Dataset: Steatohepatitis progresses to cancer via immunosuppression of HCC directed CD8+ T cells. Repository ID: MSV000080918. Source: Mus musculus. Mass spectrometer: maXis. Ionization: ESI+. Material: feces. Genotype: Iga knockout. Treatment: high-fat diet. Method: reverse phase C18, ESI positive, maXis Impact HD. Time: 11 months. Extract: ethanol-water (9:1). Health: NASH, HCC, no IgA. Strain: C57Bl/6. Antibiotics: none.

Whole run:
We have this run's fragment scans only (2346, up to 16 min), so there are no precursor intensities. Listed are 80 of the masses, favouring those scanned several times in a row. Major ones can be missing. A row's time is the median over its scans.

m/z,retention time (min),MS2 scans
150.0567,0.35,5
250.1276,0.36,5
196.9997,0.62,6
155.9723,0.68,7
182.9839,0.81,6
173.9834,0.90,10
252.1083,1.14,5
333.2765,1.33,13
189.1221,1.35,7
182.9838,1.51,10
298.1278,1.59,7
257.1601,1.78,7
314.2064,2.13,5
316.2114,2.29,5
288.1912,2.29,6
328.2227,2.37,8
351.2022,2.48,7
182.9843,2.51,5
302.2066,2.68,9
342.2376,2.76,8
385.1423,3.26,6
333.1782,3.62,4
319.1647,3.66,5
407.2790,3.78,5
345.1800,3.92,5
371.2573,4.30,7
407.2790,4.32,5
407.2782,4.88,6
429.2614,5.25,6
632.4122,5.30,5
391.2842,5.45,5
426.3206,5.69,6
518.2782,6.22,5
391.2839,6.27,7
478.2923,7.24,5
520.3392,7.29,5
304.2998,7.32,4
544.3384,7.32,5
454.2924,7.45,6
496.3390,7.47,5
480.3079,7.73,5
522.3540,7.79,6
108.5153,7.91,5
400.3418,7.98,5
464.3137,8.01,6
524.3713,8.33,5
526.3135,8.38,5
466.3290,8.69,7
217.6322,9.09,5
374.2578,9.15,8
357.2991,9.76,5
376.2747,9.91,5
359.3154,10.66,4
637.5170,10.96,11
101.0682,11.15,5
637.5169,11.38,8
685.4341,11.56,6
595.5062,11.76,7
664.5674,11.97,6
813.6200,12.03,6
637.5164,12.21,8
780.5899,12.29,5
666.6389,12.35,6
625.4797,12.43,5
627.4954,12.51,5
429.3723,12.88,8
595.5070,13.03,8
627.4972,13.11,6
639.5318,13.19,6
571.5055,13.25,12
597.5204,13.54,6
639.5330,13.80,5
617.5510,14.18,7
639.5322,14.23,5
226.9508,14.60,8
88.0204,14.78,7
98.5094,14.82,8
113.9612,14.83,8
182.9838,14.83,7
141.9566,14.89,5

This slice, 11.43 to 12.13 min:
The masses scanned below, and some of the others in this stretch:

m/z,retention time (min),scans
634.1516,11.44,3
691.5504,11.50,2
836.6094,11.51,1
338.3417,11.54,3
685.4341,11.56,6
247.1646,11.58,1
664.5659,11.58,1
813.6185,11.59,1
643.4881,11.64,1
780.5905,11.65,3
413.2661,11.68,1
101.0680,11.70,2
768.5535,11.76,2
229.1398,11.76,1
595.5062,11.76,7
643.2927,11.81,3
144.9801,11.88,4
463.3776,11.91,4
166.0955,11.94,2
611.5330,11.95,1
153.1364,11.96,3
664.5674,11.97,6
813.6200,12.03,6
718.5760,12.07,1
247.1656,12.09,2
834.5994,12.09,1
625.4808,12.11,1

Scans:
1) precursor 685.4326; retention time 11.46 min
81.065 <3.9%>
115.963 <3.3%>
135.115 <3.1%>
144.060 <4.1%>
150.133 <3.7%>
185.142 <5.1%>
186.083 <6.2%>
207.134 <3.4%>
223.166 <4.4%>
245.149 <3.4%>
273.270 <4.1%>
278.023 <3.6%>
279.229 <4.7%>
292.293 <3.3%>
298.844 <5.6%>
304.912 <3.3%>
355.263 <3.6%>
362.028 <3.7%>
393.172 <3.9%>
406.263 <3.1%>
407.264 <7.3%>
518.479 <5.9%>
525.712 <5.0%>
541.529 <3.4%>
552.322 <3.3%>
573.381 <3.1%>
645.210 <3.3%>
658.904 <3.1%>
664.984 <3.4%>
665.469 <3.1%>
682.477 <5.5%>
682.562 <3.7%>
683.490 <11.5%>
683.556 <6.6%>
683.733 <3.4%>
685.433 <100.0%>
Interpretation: Best ion formula, uncertain: C42H63NaO4P+. This ion alone may not settle the call.

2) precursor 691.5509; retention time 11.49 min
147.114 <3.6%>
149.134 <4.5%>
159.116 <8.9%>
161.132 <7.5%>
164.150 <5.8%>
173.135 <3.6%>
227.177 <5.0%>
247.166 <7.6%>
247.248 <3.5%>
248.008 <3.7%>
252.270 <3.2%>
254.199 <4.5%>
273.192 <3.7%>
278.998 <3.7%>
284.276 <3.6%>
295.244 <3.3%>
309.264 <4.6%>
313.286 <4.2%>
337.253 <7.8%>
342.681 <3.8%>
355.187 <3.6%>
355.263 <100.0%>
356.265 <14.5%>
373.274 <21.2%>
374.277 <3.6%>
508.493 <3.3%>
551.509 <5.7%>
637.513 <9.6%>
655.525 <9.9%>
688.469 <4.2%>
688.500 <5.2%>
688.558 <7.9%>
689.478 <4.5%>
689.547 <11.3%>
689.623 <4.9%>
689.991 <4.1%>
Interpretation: Best ion formula, uncertain: C42H75O7+. A better scan would help confirm this.
Peaks: m/z 161.132 C12H17+; m/z 337.253 C24H33O+; m/z 355.263 C24H35O2+; m/z 373.274 C24H37O3+; m/z 655.525 C42H71O5+ loss of 2 H2O

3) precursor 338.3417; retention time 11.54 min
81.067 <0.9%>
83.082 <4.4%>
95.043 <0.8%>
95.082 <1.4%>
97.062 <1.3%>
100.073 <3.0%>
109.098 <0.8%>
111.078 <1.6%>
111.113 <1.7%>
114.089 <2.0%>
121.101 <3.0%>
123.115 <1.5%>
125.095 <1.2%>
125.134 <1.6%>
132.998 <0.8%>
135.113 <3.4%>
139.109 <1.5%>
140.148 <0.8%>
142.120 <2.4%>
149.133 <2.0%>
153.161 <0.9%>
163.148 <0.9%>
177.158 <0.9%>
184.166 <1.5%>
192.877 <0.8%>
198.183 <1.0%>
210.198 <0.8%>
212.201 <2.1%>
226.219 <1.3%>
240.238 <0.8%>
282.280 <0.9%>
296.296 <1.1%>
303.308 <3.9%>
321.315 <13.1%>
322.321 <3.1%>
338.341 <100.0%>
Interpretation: Composition C22H44NO+; not identified further. A better scan would help confirm this.

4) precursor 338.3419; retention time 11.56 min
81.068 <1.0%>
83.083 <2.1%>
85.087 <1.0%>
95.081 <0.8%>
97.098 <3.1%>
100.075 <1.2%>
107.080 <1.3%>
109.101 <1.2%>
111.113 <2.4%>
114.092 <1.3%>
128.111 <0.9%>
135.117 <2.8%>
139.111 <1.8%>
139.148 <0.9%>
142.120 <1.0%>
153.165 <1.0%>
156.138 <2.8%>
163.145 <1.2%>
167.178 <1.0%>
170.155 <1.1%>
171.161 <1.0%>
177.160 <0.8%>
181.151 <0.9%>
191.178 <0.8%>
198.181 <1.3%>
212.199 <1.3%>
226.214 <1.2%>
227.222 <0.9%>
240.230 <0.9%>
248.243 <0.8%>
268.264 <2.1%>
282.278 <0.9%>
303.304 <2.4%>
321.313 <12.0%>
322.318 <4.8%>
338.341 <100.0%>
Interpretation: Composition C22H44NO+; not identified further. A better scan would help confirm this.

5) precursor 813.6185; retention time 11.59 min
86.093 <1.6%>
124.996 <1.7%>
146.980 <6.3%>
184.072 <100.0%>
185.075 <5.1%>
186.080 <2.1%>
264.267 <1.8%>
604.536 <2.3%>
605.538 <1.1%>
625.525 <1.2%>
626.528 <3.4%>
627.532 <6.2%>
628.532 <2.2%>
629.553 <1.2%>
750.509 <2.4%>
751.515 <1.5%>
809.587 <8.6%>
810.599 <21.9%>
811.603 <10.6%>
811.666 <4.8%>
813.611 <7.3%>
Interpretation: Probably PC 38:3, C46H86NO8P, as [M+H]+. What was isolated is the M+1 isotope of that ion.

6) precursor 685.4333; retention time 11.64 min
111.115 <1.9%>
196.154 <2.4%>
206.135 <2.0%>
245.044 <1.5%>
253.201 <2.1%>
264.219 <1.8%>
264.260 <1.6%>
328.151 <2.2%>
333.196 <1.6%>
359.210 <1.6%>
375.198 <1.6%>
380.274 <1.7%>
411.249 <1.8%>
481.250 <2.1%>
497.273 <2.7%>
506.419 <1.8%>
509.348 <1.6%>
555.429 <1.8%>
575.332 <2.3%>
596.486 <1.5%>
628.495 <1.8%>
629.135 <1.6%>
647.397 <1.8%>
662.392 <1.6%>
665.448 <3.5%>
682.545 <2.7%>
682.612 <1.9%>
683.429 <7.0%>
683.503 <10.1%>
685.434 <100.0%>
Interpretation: Composition C42H63NaO4P+; not identified further. This ion alone may not settle the call.

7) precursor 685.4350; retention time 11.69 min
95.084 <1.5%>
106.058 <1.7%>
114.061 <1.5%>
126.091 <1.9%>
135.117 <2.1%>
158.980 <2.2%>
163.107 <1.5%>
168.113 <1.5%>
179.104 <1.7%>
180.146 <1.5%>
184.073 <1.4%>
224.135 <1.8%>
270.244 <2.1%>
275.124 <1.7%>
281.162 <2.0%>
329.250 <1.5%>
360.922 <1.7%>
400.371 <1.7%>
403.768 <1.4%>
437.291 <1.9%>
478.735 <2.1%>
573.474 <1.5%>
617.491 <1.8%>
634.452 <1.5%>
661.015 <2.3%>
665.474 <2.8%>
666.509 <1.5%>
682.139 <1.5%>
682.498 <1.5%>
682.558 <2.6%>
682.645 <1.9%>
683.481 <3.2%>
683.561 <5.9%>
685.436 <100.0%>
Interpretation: Composition C42H63NaO4P+; not identified further. This ion alone may not settle the call.

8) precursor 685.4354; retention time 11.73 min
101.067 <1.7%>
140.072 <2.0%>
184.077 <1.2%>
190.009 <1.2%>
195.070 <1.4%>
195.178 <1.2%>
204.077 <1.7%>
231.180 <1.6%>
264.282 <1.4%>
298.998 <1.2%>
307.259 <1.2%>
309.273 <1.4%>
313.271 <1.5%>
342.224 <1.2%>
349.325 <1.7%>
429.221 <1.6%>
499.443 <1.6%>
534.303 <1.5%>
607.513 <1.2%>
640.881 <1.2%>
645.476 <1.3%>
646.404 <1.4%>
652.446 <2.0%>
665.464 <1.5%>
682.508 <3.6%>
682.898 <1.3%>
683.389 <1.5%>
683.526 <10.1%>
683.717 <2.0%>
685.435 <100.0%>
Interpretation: Composition C42H63NaO4P+; not identified further. This ion alone may not settle the call.

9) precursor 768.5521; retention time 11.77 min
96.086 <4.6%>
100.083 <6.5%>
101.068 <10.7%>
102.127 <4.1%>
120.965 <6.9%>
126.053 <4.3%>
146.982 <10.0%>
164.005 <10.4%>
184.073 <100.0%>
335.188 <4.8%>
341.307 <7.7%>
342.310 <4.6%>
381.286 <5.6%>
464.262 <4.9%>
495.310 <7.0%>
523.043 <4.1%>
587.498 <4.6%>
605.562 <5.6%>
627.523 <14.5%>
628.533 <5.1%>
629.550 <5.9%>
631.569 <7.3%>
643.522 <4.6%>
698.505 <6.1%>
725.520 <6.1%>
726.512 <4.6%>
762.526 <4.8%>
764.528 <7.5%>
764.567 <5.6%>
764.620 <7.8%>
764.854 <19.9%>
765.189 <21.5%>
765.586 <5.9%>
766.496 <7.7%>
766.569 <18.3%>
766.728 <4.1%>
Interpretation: Ion C43H79NO8P+, likely [M+H]+ of C43H78NO8P; structure open.
Peaks: m/z 102.127 C6H16N+; m/z 184.073 C5H15NO4P+; m/z 495.310 C24H48O8P+; m/z 629.550 C41H73O4+; m/z 631.569 C41H75O4+; m/z 643.522 C41H72O3P+

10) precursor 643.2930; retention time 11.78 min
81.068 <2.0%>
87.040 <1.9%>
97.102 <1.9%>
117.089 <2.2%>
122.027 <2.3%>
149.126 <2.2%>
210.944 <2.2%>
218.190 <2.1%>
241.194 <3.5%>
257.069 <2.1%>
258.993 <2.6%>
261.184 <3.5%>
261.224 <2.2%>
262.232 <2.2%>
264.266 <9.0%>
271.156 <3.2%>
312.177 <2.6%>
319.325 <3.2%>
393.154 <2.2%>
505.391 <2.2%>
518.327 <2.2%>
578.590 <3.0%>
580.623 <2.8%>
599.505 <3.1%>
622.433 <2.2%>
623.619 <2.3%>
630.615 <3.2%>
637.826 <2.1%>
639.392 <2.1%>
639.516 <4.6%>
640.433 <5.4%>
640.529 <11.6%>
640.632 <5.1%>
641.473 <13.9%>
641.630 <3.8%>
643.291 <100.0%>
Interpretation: Best ion formula, uncertain: C33H50NaO7P2+. This ion alone may not settle the call.

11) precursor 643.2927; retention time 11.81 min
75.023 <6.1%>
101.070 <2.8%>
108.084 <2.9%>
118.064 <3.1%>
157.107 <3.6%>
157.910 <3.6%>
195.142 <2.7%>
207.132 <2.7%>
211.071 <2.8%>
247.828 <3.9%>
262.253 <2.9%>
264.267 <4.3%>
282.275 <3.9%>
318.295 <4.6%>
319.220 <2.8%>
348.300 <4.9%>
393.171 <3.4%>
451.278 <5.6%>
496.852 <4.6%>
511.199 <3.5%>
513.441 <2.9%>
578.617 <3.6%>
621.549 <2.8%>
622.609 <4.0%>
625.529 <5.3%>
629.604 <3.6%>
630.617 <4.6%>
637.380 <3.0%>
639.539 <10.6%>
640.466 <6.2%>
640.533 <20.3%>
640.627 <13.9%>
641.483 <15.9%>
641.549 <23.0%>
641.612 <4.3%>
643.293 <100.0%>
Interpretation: Composition C33H50NaO7P2+; not identified further. This ion alone may not settle the call.

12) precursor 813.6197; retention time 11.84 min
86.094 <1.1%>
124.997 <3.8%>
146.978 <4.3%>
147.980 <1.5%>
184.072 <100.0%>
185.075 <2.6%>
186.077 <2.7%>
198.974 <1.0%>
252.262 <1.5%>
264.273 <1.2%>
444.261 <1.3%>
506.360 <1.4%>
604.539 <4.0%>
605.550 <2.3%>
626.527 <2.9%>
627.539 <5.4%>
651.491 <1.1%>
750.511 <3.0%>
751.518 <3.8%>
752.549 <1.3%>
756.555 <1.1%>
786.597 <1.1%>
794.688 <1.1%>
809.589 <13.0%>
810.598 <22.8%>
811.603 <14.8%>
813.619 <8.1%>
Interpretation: [M+H]+ of PC 38:3, C46H86NO8P. What was isolated is the M+1 isotope of that ion.

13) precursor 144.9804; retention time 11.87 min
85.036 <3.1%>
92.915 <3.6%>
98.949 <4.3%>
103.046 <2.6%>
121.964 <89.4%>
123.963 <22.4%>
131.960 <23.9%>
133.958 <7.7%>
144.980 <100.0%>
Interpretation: Reads as inorganic or metal-containing ion.

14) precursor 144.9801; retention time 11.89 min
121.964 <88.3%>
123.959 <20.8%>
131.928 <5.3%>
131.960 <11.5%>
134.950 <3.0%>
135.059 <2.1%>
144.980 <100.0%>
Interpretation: Reads as inorganic or metal-containing ion.

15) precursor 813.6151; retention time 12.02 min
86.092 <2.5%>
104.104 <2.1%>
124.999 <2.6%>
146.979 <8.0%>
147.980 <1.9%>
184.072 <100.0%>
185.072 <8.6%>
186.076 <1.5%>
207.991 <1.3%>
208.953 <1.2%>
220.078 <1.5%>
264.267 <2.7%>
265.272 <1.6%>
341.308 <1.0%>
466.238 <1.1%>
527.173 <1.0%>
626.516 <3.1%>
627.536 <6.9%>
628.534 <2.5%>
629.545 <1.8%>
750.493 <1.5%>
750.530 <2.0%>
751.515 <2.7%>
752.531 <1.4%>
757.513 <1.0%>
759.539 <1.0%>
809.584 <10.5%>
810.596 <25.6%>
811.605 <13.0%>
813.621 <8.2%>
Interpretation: Best ion formula, uncertain: C46H87NO8P+. What was isolated is the M+1 isotope of that ion.

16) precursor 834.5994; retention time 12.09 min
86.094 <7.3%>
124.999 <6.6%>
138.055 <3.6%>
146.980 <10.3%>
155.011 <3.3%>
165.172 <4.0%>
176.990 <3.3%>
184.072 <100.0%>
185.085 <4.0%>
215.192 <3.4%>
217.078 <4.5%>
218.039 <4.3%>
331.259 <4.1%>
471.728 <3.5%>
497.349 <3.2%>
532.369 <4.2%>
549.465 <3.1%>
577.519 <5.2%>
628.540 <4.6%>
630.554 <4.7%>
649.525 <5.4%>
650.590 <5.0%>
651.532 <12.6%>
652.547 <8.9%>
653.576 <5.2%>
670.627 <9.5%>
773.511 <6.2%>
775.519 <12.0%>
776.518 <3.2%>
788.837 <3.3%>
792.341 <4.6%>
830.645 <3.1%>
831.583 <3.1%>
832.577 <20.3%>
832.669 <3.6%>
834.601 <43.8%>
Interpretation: Composition C46H86NNaO8P+; not identified further. This ion alone may not settle the call.

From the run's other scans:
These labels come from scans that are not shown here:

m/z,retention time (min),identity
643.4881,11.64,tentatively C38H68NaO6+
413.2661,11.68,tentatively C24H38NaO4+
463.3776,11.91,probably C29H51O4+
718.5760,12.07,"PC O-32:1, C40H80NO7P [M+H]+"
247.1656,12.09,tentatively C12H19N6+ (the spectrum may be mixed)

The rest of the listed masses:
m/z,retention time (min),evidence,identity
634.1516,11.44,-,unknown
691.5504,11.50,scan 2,tentatively C42H75O7+
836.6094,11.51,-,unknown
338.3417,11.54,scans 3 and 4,probably C22H44NO+
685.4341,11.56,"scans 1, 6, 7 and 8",tentatively C42H63NaO4P+
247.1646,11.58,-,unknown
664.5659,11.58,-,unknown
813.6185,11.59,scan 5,perhaps an isotope peak of C46H87NO8P+
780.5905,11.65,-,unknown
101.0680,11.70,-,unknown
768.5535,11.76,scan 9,probably C43H78NO8P [M+H]+
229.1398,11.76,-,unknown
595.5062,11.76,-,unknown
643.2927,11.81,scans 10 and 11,tentatively C33H50NaO7P2+
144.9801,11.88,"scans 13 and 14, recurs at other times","probably an inorganic or metal-containing ion (perhaps background, or a peak's tail)"
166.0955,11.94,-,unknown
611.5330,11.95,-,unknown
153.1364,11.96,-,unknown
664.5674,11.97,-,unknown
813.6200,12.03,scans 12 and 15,perhaps an isotope peak of C46H87NO8P+
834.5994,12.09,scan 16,probably C46H86NNaO8P+
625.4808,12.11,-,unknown